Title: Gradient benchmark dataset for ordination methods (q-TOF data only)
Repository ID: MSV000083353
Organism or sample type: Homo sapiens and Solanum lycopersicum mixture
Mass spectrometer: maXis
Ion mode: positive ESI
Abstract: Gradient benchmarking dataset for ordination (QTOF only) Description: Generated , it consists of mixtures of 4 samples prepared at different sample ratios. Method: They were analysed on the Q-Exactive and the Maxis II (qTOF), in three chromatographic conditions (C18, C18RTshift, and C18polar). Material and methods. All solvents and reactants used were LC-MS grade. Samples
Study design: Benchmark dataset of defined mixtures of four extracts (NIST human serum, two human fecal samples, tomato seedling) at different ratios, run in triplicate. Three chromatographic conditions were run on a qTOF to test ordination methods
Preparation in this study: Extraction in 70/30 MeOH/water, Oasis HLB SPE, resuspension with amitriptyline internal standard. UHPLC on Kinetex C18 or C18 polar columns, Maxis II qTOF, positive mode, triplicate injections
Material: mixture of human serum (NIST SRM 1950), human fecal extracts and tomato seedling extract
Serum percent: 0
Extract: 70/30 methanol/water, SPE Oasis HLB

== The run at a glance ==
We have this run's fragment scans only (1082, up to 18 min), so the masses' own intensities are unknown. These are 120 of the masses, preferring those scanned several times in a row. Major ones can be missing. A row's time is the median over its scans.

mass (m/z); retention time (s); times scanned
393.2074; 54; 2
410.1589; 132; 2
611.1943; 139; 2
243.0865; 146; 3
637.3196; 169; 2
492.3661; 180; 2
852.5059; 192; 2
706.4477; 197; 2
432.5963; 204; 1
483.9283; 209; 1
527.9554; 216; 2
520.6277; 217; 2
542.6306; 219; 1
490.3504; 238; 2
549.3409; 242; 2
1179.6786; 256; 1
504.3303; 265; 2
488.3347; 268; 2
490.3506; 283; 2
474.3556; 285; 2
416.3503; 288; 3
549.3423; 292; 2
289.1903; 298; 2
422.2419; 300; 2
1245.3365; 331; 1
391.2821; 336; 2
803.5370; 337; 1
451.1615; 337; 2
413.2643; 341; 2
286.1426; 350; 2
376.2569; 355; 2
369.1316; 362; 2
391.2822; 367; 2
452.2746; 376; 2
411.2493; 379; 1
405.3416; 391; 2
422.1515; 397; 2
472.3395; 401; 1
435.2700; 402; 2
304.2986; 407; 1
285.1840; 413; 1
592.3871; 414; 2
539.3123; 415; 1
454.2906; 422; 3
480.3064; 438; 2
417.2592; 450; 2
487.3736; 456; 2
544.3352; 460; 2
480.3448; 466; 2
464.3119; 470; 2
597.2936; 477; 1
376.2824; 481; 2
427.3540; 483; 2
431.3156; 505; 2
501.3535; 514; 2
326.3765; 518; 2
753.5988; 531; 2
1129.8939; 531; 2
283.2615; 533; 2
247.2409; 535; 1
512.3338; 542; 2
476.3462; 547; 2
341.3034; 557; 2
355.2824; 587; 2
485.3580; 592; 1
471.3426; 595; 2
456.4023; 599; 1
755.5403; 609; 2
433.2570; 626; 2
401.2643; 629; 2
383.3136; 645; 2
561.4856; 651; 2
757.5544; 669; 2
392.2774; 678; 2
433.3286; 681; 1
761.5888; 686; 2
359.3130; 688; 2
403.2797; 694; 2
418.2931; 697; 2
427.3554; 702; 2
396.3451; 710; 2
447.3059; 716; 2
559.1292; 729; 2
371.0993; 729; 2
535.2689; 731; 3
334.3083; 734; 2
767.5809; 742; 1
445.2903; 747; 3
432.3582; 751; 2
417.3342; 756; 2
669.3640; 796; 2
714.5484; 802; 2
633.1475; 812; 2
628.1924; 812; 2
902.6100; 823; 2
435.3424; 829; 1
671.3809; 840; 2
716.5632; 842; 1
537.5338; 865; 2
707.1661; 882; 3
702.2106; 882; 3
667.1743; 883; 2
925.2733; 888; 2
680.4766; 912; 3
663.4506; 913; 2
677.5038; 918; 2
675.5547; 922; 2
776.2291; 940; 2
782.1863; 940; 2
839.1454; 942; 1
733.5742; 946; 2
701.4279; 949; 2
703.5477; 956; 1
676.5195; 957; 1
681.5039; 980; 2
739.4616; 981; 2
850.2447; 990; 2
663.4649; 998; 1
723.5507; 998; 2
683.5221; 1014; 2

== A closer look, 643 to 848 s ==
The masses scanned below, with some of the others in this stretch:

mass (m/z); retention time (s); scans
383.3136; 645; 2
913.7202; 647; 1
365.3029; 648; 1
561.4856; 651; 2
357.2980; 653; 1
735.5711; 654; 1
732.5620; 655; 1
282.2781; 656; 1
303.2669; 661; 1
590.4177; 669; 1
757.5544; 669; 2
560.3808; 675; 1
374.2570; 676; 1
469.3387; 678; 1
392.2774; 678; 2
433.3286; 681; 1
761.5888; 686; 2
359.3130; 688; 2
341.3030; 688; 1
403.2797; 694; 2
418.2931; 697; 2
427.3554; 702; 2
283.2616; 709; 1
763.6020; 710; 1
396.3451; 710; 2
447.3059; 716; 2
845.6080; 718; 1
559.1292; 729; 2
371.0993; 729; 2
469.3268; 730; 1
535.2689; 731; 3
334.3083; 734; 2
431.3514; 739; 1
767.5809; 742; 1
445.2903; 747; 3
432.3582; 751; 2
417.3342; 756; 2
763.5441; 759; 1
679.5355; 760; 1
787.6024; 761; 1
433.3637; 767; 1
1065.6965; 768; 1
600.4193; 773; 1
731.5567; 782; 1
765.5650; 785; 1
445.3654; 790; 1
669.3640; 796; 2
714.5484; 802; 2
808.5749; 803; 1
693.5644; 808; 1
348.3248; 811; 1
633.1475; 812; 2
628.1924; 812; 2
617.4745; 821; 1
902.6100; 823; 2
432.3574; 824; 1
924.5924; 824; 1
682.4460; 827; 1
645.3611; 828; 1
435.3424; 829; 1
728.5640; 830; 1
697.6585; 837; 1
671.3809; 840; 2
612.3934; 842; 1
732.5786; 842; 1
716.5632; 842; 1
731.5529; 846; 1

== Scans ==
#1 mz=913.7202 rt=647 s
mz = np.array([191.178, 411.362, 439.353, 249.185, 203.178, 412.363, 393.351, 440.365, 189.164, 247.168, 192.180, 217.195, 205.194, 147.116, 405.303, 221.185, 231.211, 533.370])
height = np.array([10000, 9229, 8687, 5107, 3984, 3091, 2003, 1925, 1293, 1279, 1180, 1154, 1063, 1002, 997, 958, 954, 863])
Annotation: Composition C60H97O6+; not identified further.
Fragment ions: 147.116 = C11H15+ | 189.164 = C14H21+ | 191.178 = C14H23+ | 203.178 = C15H23+ | 217.195 = C16H25+ | 231.211 = C17H27+ | 247.168 = C16H23O2+ | 249.185 = C16H25O2+ | 393.351 = C29H45+ | 411.362 = C29H47O+ | 440.365 = C30H48O2+•

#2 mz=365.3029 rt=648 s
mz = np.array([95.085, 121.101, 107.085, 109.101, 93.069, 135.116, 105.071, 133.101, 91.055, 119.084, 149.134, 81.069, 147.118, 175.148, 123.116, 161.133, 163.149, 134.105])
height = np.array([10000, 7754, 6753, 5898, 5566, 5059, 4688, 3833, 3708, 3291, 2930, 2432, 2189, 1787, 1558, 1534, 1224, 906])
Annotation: Composition C23H41O3+; not identified further.
Fragment ions: 81.069 = C6H9+ | 91.055 = C7H7+ | 93.069 = C7H9+ | 95.085 = C7H11+ | 105.071 = C8H9+ | 107.085 = C8H11+ | 109.101 = C8H13+ | 121.101 = C9H13+ | 123.116 = C9H15+ | 133.101 = C10H13+ | 135.116 = C10H15+ | 161.133 = C12H17+ | 175.148 = C13H19+

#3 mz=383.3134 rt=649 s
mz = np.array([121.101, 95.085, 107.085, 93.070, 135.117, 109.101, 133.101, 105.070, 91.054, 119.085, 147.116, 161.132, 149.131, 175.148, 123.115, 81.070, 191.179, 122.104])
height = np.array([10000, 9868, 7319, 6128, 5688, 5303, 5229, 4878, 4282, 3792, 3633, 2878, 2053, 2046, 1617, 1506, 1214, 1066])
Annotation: C23H43O4+; most likely C23H42O4 as [M+H]+. No structure assigned.
Fragment ions: 81.070 = C6H9+ | 91.054 = C7H7+ | 93.070 = C7H9+ | 95.085 = C7H11+ | 105.070 = C8H9+ | 107.085 = C8H11+ | 109.101 = C8H13+ | 119.085 = C9H11+ | 121.101 = C9H13+ | 133.101 = C10H13+ | 135.117 = C10H15+ | 147.116 = C11H15+ | 149.131 = C11H17+ | 161.132 = C12H17+ | 175.148 = C13H19+ | 191.179 = C14H23+

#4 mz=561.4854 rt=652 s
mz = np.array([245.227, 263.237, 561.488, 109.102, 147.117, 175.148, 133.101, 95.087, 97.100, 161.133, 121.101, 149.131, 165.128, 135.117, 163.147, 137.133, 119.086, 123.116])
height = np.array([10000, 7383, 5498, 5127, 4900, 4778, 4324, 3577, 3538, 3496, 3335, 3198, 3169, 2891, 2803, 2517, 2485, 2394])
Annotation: Composition C36H65O4+; not identified further. Class: Fatty Acyls.
Fragment ions: 97.100 = C7H13+ | 119.086 = C9H11+ | 121.101 = C9H13+ | 123.116 = C9H15+ | 133.101 = C10H13+ | 135.117 = C10H15+ | 137.133 = C10H17+ | 147.117 = C11H15+ | 149.131 = C11H17+ | 161.133 = C12H17+ | 163.147 = C12H19+ | 175.148 = C13H19+ | 245.227 = C18H29+ | 263.237 = C18H31O+ | 561.488 = precursor

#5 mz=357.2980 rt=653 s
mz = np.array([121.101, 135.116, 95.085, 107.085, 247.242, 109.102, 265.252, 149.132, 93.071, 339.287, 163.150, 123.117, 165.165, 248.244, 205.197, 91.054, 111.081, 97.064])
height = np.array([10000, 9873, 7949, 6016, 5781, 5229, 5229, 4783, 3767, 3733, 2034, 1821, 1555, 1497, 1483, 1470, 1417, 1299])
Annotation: Lipid MG 18:1 (C21H40O4, [M+H]+), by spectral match. Class: monoacylglycerol.
Fragment ions: 95.085 = C7H11+ | 97.064 = C6H9O+ | 107.085 = C8H11+ | 109.102 = C8H13+ | 111.081 = C7H11O+ | 121.101 = C9H13+ | 123.117 = C9H15+ | 135.116 = C10H15+ | 149.132 = C11H17+ | 247.242 = C18H31+ | 265.252 = C18H33O+

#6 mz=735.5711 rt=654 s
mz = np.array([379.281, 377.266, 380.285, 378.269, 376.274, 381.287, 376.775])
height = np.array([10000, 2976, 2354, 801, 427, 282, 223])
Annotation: Comes out with scan 5, and together they fit one molecule, C21H40O4, as [M+H]+ there and [2M+Na]+ here. So this ion is probably C42H80NaO8+.
Fragment ions: 379.281 = C21H40NaO4+

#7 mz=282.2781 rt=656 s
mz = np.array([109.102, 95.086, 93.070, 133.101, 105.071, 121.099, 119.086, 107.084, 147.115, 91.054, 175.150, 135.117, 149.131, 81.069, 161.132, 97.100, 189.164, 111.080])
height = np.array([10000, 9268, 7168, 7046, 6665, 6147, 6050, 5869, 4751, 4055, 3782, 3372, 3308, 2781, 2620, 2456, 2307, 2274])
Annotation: Composition C18H36NO+; not identified further.
Fragment ions: 81.069 = C6H9+ | 91.054 = C7H7+ | 93.070 = C7H9+ | 95.086 = C7H11+ | 97.100 = C7H13+ | 105.071 = C8H9+ | 109.102 = C8H13+ | 111.080 = C7H11O+ | 119.086 = C9H11+ | 133.101 = C10H13+ | 135.117 = C10H15+

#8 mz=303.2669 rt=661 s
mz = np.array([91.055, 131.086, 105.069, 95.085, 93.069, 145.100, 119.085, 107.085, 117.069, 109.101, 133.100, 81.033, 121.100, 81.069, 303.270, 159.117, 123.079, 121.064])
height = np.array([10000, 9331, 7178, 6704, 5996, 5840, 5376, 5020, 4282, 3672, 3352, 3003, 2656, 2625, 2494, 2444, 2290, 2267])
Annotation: Composition C21H35O+; not identified further.
Fragment ions: 81.033 = C5H5O+ | 81.069 = C6H9+ | 91.055 = C7H7+ | 93.069 = C7H9+ | 95.085 = C7H11+ | 105.069 = C8H9+ | 107.085 = C8H11+ | 109.101 = C8H13+ | 117.069 = C9H9+ | 119.085 = C9H11+ | 121.064 = C8H9O+ | 121.100 = C9H13+ | 131.086 = C10H11+ | 133.100 = C10H13+ | 159.117 = C12H15+ | 303.270 = precursor

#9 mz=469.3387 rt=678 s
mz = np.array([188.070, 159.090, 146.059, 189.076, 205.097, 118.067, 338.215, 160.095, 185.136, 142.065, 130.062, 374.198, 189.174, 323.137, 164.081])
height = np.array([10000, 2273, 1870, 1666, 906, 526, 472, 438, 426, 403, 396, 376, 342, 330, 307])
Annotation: [M+H]+ of FA 18:1 amide of tryptophan, C29H44N2O3; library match, given at the level the spectrum supports. (N-acyl amide).
Fragment ions: 142.065 = C10H8N+ | 188.070 = C11H10NO2+ | 205.097 = C11H13N2O2+

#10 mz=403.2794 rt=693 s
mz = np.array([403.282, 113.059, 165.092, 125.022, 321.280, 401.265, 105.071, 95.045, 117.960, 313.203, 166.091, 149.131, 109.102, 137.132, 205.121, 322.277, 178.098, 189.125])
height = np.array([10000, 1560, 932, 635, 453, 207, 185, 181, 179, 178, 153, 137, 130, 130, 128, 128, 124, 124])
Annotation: Fragments with one fitting formula: 137.132 C10H17+, 105.071 C8H9+.

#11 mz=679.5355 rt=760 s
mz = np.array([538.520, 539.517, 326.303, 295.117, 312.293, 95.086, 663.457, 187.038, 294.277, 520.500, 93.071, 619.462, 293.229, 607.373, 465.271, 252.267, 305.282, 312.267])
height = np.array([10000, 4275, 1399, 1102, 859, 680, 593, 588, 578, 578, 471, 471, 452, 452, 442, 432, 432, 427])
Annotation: [M+H]+ of PE-Cer 34:0;O3, C36H75N2O7P.
Fragment ions: 95.086 = C7H11+ | 187.038 = C11H7O3+ | 252.267 = C17H34N+ | 305.282 = C21H37O+ | 312.267 = C22H34N+ | 538.520 = C34H68NO3+

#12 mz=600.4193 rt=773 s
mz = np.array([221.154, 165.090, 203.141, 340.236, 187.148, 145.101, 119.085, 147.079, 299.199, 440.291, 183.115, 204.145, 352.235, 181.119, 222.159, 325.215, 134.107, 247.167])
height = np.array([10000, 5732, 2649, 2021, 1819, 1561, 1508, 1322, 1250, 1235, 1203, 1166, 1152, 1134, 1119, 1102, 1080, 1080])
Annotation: Fragments with one fitting formula: 145.101 C11H13+, 119.085 C9H11+.

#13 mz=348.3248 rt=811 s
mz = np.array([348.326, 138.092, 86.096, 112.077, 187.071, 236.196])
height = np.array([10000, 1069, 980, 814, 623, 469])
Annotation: Composition C23H42NO+; not identified further.
Fragment ions: 86.096 = C5H12N+ | 138.092 = C8H12NO+ | 348.326 = precursor

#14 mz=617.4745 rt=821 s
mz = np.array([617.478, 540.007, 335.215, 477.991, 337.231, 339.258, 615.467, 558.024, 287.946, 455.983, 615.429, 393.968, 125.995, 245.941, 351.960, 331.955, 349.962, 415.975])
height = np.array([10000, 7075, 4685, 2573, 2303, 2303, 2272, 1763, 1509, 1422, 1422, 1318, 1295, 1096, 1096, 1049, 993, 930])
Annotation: Tentative composition C36H66NaO6+. A better scan would help confirm this. Much of the strong signal is not assigned to this ion.

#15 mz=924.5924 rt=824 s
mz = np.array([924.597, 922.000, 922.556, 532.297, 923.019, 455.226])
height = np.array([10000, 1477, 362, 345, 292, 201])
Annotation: Tentative composition C50H87NO12P+. A better scan would help confirm this.

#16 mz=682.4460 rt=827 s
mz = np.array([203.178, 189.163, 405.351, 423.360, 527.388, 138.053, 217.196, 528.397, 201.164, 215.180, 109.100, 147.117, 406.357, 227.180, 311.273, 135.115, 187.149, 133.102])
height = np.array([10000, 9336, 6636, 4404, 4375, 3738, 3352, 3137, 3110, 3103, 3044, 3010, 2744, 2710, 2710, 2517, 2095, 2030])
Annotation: Tentatively 7-Epizucchini factor A, CC1(COC(=O)c2ccccc2)CCC2(C)CCC3(C)C4=C(CCC3(C)C2C1)C1(C)CCC(OC(=O)c2ccc(N)cc2)C(C)(C)C1CC4O or a related isomer (C44H59NO5, [M+H]+).
Chance of each structure for C44H59NO5 [M+H]+: 7-Epizucchini factor A, CC1(COC(=O)c2ccccc2)CCC2(C)CCC3(C)C4=C(CCC3(C)C2C1)C1(C)CCC(OC(=O)c2ccc(N)cc2)C(C)(C)C1CC4O: 0.24 | none of these: 0.76
Fragment ions: 147.117 = C11H15+ | 187.149 = C14H19+ | 189.163 = C14H21+ | 201.164 = C15H21+ | 203.178 = C15H23+ | 215.180 = C16H23+ | 217.196 = C16H25+ | 227.180 = C17H23+ | 311.273 = C23H35+ | 405.351 = C30H45+ | 406.357 = C30H46+• | 423.360 = C30H47O+ | 527.388 = C37H51O2+ | 528.397 = C37H52O2+•

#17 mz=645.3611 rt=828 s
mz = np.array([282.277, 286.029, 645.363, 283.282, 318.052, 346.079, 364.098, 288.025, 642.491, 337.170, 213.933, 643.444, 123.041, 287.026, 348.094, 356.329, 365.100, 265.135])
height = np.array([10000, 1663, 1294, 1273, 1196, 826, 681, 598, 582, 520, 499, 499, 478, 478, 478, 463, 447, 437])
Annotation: C36H54ClN2O6+; most likely C36H53ClN2O6 as [M+H]+. No structure assigned.

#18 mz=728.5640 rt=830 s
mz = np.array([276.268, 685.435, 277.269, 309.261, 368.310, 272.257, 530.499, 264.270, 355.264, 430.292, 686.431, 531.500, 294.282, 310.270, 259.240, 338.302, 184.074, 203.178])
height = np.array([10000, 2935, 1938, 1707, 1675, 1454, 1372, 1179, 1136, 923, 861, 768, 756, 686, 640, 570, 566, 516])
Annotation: Probably HexCer 35:2;O3, C41H77NO9, as [M+H]+.
Fragment ions: 259.240 = C19H31+ | 264.270 = C18H34N+ | 272.257 = C16H34NO2+ | 276.268 = C19H34N+ | 355.264 = C24H35O2+ | 531.500 = C32H67O5+

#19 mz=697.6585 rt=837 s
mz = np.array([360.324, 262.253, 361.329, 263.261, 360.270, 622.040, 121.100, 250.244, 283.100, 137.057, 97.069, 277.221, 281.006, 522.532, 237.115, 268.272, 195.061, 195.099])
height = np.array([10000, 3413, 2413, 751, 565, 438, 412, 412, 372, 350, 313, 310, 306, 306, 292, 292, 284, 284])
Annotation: Tentative composition C44H86N2NaO2+. Another ion of the same compound would help confirm this.
Fragment ions: 262.253 = C18H32N+

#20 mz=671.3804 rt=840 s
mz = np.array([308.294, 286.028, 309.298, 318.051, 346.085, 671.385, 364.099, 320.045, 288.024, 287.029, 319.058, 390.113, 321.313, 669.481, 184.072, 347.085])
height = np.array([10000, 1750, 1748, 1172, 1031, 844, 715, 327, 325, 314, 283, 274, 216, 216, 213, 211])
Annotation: Tentative composition C38H56ClN2O6+.
Chance of each structure for C38H55ClN2O6 [M+H]+: CCCCCCCCC=CCCCCCCCC(=O)NCCOCc1nc(C)c(C(=O)OC)c(-c2ccccc2Cl)c1C(=O)OCC (in silico): 0.21 | none of these: 0.79
Fragment ions: 308.294 = C20H38NO+ | 318.051 = C16H13ClNO4+ | 671.385 = precursor

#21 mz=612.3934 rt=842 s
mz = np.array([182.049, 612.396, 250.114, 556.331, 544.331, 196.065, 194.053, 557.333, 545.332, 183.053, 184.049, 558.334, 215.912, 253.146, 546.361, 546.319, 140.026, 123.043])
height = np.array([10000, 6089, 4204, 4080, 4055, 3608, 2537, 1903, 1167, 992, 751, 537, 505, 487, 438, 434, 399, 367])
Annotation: Mass differences fit C4H8 to 556.331, C5H8 to 544.331.

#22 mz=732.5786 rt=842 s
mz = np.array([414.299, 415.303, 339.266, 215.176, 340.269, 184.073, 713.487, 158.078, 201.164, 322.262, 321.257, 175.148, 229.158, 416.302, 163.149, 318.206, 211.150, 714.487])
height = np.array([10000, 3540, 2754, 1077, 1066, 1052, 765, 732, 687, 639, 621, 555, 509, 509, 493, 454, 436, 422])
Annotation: C44H78NO7+; most likely C44H77NO7 as [M+H]+. No structure assigned.
Chance of each structure for C44H77NO7 [M+H]+: CCCCCCC(O)CCCCCCCCCCC(=O)OC1CCC2(C)C(CCC3C2CC(O)C2(C)C(C(C)CCC(=O)NCC(=O)O)CCC32)C1 (in silico): 0.16 | none of these: 0.84
Fragment ions: 163.149 = C12H19+ | 175.148 = C13H19+ | 201.164 = C15H21+ | 229.158 = C16H21O+ | 318.206 = C19H28NO3+ | 321.257 = C24H33+ | 414.299 = C26H40NO3+

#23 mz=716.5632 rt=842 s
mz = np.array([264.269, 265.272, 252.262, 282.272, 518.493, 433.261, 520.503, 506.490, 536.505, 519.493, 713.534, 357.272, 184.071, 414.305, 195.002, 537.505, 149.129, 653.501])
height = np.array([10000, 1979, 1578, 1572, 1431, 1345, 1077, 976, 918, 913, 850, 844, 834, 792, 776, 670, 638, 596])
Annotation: A weak lead: HexCer 34:1;O3, C40H77NO9, [M+H]+. A better scan would help confirm this.
Fragment ions: 264.269 = C18H34N+ | 506.490 = C33H64NO2+ | 518.493 = C34H64NO2+ | 519.493 = C38H63+ | 536.505 = C34H66NO3+ | 537.505 = C38H65O+ | 653.501 = C38H69O8+

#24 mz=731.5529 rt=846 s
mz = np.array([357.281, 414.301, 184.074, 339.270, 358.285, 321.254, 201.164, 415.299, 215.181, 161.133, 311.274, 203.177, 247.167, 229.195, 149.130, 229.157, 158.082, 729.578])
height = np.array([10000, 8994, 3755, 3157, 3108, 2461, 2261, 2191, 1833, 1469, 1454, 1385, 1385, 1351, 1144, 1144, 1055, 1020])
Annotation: Fragments with one fitting formula: 161.133 C12H17+.

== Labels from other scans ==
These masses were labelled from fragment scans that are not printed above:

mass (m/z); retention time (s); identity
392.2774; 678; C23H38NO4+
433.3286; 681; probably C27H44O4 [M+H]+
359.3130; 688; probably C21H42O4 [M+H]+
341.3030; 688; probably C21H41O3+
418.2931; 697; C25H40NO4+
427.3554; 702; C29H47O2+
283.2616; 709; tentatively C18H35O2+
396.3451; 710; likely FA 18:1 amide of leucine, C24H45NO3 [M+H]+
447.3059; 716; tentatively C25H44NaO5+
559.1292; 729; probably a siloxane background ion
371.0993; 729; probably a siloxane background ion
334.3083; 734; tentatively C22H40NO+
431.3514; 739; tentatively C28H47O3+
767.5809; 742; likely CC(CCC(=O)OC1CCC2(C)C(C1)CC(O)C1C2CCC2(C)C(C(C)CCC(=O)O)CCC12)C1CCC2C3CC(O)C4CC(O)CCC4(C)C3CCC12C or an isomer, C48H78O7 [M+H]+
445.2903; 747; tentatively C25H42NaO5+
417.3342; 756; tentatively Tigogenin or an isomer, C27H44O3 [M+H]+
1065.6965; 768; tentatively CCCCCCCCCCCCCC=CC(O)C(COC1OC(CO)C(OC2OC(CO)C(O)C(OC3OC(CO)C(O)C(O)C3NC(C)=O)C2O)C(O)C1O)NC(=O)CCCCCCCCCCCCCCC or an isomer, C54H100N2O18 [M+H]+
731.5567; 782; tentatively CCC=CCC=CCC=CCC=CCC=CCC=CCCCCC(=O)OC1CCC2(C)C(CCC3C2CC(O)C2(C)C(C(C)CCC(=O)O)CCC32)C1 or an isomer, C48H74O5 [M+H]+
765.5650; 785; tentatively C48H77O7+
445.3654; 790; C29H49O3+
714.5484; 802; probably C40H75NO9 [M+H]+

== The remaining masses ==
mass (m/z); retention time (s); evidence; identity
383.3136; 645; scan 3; probably C23H42O4 [M+H]+
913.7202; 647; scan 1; C60H97O6+
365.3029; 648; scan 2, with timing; probably [M+H-H2O]+ of the molecule that gives 383.3136 (C23H42O4)
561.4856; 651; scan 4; C36H65O4+
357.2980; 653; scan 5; putatively MG 18:1, C21H40O4 [M+H]+
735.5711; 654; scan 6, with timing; probably [2M+Na]+ of the molecule that gives 357.2980 (putatively MG 18:1)
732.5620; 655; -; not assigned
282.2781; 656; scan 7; C18H36NO+
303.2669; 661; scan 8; C21H35O+
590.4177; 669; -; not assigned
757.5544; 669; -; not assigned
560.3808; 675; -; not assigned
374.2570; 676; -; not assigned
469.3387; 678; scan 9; putatively FA 18:1 amide of tryptophan, C29H44N2O3 [M+H]+
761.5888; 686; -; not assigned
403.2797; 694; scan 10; not assigned
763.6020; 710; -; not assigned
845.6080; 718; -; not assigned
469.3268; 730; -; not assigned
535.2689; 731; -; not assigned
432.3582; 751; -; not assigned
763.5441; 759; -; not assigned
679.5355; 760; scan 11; PE-Cer 34:0;O3, C36H75N2O7P [M+H]+
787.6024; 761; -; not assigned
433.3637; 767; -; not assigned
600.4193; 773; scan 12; not assigned
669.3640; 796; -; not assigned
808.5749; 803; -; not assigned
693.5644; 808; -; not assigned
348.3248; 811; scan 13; C23H42NO+
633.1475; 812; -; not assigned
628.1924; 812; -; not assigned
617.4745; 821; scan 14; tentatively C36H66NaO6+ (the spectrum may be mixed)
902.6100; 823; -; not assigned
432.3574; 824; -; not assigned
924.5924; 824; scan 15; tentatively C50H87NO12P+
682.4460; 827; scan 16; tentatively 7-Epizucchini factor A or an isomer, C44H59NO5 [M+H]+
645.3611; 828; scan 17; probably C36H53ClN2O6 [M+H]+
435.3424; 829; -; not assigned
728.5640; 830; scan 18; likely HexCer 35:2;O3, C41H77NO9 [M+H]+
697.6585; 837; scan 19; tentatively C44H86N2NaO2+
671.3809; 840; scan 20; tentatively C38H56ClN2O6+
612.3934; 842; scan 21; not assigned
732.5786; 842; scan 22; probably C44H77NO7 [M+H]+
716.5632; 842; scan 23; tentatively HexCer 34:1;O3, C40H77NO9 [M+H]+
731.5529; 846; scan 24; not assigned

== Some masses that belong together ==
- At 645 s, 2 masses probably come from one molecule, C23H42O4: 383.3136 [M+H]+ and 365.3029 [M+H-H2O]+.
- At 653 s, 2 masses probably come from one molecule, putatively MG 18:1 (C21H40O4): 357.2980 [M+H]+ and 735.5711 [2M+Na]+.